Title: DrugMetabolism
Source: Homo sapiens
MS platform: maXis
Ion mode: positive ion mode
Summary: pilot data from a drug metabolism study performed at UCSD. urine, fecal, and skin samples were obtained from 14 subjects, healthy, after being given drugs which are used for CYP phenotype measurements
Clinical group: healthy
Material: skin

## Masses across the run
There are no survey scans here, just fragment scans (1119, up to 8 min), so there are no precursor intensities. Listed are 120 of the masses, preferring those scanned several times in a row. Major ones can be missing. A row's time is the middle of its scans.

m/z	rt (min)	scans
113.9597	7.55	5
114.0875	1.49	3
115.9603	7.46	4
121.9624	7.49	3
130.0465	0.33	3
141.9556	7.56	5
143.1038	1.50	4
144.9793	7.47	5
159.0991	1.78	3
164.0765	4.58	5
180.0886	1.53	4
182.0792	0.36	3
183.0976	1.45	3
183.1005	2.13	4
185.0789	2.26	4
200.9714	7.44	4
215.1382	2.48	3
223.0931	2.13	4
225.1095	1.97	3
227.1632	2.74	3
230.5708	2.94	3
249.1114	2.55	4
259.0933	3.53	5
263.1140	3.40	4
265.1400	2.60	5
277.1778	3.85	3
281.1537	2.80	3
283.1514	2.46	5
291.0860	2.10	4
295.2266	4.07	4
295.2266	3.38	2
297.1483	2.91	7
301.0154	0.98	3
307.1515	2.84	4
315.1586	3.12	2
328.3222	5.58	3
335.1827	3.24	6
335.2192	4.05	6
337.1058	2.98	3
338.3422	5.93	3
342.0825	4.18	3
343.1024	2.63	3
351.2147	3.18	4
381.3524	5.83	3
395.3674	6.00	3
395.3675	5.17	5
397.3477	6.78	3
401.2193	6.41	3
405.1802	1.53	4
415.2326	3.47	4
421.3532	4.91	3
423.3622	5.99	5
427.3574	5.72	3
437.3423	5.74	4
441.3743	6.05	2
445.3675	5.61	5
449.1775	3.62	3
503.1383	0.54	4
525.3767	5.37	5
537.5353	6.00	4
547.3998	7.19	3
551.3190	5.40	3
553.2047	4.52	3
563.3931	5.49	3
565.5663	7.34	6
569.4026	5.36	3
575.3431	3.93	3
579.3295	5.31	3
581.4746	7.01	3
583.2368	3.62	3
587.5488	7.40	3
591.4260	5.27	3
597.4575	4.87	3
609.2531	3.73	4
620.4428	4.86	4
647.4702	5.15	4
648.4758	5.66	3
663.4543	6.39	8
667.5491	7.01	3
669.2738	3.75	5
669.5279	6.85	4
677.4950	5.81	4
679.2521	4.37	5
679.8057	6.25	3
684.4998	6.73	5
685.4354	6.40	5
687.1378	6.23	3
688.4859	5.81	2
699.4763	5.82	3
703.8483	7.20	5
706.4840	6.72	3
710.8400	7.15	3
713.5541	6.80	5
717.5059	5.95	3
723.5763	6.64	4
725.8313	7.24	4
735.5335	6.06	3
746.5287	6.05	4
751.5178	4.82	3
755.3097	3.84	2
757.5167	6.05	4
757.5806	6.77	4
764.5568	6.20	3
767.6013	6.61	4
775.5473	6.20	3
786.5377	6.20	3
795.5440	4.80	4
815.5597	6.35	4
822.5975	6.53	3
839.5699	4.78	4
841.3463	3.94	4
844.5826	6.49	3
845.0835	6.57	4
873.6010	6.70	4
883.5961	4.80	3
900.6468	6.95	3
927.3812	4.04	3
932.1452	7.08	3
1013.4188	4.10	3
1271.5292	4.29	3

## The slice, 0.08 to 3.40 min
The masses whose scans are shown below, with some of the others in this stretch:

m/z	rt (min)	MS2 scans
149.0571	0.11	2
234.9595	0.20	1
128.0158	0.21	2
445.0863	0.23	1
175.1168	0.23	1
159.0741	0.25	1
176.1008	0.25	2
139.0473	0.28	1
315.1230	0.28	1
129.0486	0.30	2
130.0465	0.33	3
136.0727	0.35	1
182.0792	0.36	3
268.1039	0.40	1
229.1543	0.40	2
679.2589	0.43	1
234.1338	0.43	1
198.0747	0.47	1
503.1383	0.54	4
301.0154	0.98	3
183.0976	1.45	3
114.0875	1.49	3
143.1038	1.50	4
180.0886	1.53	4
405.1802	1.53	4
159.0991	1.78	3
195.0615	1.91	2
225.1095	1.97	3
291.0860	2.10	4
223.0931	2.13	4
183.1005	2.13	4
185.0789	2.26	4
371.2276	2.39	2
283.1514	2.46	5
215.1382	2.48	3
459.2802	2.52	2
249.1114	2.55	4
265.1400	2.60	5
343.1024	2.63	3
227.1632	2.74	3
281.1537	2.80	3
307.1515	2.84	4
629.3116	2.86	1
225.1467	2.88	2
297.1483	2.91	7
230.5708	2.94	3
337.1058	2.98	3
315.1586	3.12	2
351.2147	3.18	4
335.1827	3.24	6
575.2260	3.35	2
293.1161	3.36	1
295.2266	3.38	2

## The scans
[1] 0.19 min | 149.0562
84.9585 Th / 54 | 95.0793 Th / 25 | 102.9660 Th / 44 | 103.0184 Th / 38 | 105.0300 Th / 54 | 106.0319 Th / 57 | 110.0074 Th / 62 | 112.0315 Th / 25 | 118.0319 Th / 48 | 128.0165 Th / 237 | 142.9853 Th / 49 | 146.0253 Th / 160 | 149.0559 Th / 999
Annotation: Tentative composition C7H10NaO2+. A better scan would help confirm this.

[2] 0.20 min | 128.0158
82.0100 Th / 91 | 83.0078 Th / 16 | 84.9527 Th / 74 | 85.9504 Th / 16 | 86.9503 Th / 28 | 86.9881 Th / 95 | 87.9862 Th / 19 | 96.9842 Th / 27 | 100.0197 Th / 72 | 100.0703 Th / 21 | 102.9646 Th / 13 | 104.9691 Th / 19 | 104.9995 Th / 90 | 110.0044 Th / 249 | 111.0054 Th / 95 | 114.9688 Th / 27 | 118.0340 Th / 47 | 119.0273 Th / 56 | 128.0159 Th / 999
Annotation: The ion is C5H6NOS+.

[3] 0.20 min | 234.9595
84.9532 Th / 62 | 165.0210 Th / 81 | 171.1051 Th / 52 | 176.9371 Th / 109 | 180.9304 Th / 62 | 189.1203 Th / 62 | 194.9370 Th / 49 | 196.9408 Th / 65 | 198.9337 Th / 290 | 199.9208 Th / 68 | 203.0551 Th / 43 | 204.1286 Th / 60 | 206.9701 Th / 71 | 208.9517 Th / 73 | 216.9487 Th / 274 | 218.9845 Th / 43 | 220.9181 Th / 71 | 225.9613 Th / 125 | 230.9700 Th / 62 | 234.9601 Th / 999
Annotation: Tentative composition C7H8BrO4+. A better scan would help confirm this.

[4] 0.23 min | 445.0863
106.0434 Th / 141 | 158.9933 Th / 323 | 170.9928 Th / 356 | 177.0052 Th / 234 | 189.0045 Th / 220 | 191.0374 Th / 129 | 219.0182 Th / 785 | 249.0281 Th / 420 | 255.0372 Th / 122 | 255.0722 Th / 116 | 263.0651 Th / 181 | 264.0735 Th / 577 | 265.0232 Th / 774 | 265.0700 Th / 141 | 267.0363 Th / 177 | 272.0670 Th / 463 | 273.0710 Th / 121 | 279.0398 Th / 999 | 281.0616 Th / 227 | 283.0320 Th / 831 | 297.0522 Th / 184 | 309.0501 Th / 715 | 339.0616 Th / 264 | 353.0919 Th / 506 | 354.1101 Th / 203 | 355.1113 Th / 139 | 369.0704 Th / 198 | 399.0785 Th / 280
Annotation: Likely metal adduct ion. Confidence 0.86.

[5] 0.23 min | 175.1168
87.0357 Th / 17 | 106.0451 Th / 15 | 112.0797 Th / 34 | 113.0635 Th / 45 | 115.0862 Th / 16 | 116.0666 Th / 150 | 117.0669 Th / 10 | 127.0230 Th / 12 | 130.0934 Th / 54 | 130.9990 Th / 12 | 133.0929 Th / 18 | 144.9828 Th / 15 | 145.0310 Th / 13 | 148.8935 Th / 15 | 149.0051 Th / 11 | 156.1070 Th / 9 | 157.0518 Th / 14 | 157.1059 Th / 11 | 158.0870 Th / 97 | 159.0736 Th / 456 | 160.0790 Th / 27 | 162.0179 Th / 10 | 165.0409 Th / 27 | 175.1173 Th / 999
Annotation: The ion is C6H15N4O2+.

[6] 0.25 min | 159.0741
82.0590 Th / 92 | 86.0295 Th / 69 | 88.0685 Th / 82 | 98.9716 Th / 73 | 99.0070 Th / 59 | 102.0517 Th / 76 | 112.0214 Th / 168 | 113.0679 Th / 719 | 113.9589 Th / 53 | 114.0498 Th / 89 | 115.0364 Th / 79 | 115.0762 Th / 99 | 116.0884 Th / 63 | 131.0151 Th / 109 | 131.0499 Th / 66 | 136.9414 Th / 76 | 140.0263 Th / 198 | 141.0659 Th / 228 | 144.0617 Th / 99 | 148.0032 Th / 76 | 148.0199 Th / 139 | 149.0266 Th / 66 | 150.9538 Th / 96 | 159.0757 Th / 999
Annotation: Mass differences fit CH2O2 to 113.0679.

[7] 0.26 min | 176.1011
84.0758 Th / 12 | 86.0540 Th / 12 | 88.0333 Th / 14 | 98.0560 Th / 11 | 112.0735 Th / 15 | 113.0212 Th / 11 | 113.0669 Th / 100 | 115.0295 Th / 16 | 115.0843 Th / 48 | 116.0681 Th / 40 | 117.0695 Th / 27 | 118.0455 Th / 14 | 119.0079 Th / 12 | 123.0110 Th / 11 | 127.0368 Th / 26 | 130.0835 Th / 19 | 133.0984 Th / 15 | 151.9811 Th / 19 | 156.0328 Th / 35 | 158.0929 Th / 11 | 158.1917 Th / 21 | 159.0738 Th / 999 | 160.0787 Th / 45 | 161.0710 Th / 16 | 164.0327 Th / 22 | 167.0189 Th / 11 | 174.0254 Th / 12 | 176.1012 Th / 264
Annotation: Tentative composition C6H14N3O3+. A better scan would help confirm this.

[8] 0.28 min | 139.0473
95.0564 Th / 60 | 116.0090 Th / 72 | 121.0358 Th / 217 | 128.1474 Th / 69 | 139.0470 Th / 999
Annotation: The ion is C4H8N2NaO2+. A better scan would help confirm this. Confidence 0.97.
Peak assignments:
95.0564 C3H8N2Na+ loss of CO2
121.0358 C4H6N2NaO+ loss of H2O
139.0470 precursor

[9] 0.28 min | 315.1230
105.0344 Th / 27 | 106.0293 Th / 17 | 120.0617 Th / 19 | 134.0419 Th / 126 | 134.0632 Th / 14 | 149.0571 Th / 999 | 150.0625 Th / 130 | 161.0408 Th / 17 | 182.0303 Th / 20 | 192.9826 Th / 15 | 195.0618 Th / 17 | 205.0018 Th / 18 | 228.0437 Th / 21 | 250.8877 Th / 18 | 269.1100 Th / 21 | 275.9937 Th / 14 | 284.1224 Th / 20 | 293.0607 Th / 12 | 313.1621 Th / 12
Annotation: Tentative composition C18H19O5+. A better scan would help confirm this. Much of the strong signal is not assigned to this ion.

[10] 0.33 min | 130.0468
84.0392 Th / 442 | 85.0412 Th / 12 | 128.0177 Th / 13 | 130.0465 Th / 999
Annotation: The ion is C3H9NNaO3+. A better scan would help confirm this.

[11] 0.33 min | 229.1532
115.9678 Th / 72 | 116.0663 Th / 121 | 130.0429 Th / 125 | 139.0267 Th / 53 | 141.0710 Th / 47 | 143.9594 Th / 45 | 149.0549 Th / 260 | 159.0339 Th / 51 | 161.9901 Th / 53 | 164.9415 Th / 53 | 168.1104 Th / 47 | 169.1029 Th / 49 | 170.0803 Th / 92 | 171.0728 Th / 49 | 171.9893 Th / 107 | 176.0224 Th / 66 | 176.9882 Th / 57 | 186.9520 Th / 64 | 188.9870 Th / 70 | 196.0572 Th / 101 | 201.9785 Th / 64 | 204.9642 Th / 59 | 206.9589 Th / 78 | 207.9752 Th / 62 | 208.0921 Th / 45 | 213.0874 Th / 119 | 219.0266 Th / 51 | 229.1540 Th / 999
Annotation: Mass differences fit C3H9N to 170.0803.

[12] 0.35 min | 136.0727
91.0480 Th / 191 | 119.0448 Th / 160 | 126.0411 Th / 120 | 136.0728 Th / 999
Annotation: Tentative composition C6H11NNaO+.

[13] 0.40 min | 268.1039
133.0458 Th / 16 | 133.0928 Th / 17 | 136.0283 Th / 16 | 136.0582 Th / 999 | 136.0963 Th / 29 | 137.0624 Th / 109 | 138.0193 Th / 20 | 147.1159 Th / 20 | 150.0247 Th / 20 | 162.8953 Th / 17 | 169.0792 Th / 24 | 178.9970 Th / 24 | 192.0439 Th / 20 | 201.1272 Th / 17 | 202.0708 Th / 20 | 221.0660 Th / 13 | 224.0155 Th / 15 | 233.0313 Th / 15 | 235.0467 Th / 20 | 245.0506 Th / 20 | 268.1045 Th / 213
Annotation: Likely Adenosine, Nc1ncnc2c1ncn2C1OC(CO)C(O)C1O (C10H13N5O4, [M+H]+). Confidence 0.78.
Possible structures for C10H13N5O4 [M+H]+ (probability):
Adenosine, Nc1ncnc2c1ncn2C1OC(CO)C(O)C1O: 78%
not listed: 22%

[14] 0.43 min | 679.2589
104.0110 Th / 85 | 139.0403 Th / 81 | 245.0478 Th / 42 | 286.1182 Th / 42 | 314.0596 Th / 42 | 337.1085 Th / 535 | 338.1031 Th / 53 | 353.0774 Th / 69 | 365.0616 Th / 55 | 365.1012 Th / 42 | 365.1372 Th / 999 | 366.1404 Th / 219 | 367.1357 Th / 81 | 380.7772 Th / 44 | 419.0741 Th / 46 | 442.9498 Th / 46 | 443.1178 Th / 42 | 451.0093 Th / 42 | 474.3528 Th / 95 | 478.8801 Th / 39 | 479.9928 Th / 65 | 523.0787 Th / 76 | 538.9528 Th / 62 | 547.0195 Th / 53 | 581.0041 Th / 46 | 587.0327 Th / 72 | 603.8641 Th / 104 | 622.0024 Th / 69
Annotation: No confident match or formula.

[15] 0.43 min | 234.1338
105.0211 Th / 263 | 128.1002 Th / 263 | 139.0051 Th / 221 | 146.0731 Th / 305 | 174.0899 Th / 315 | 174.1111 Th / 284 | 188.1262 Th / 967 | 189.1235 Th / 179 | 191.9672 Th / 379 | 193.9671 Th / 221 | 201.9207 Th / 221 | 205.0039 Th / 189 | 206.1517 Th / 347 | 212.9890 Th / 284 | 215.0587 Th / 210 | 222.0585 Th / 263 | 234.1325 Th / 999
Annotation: Tentative composition C10H20NO5+.

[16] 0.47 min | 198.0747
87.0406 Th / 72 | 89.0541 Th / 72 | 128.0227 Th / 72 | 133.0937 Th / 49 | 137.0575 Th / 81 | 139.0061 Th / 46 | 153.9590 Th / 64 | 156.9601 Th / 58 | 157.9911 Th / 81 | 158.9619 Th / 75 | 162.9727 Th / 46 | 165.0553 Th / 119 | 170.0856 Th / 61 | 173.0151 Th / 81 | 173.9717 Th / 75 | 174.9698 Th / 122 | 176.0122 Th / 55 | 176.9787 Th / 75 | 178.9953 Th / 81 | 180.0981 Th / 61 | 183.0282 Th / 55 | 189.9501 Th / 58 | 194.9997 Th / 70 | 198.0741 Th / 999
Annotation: The ion is C9H12NO4+. A better scan would help confirm this.

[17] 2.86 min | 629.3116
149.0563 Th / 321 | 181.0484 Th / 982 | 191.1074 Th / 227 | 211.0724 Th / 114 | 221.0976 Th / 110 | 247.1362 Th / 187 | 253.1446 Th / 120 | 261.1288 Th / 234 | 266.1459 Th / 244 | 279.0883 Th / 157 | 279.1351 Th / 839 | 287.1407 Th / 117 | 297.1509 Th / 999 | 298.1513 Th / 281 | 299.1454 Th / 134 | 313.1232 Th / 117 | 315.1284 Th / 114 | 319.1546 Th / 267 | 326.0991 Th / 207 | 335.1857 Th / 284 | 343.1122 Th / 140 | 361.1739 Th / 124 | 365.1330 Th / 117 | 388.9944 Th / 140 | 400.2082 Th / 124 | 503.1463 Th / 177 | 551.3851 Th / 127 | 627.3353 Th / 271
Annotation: The ion is C38H45O8+. A better scan would help confirm this. Confidence 0.93.
Peak assignments:
181.0484 C9H9O4+
191.1074 C12H15O2+
211.0724 C14H11O2+
253.1446 C14H21O4+
261.1288 C19H17O+
279.1351 C19H19O2+
287.1407 C21H19O+
297.1509 C12H25O8+
299.1454 C15H23O6+
313.1232 C22H17O2+
319.1546 C18H23O5+
335.1857 C19H27O5+
343.1122 C26H15O+
365.1330 C22H21O5+

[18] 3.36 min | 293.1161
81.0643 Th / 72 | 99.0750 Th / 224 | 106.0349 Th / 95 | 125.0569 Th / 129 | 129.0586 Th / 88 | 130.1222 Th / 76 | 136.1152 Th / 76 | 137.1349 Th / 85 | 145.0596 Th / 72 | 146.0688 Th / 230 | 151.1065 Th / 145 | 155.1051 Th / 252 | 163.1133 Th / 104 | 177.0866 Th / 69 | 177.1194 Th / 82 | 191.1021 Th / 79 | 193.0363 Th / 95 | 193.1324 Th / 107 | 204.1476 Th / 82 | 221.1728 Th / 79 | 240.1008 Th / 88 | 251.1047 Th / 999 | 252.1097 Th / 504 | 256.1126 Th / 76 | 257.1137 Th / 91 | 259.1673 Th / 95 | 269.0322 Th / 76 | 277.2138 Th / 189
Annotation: The ion is C19H17O3+. A better scan would help confirm this.

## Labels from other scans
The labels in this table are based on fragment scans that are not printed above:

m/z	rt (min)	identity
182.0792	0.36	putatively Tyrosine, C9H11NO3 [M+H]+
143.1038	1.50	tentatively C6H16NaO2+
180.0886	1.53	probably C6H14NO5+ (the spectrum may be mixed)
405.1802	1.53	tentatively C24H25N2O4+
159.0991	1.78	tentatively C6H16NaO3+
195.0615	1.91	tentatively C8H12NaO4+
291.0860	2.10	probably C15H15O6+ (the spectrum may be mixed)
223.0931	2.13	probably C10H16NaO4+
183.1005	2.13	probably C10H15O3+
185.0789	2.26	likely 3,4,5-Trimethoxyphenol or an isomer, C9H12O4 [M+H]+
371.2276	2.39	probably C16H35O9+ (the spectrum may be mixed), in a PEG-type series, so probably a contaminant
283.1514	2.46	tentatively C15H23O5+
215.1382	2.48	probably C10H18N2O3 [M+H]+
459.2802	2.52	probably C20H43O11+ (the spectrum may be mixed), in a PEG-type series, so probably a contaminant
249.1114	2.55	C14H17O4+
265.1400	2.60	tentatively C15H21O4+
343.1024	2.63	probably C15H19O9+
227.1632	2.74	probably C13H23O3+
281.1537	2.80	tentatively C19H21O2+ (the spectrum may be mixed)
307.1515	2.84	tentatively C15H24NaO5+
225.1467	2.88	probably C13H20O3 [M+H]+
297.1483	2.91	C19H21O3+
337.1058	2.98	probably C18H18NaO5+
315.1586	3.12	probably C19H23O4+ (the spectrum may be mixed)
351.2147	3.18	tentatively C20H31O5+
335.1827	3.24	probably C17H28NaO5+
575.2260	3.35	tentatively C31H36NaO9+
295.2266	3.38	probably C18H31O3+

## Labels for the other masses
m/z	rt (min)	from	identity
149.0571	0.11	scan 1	tentatively C7H10NaO2+
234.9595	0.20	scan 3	tentatively C7H8BrO4+
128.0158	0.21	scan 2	probably C5H6NOS+
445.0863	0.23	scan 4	probably a metal adduct ion
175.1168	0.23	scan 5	probably C6H15N4O2+
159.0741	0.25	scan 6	unknown
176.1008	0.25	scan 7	tentatively C6H14N3O3+
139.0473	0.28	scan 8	probably C4H8N2NaO2+
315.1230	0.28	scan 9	tentatively C18H19O5+ (the spectrum may be mixed)
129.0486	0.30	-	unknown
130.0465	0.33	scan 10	probably C3H9NNaO3+
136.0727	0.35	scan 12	tentatively C6H11NNaO+
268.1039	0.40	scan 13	likely Adenosine, C10H13N5O4 [M+H]+
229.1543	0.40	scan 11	unknown
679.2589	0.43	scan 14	unknown
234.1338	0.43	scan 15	tentatively C10H20NO5+
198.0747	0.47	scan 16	probably C9H12NO4+
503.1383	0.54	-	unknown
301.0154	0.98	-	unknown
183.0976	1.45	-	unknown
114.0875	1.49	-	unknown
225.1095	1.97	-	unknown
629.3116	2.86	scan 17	probably C38H45O8+
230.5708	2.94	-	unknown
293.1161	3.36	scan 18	probably C19H17O3+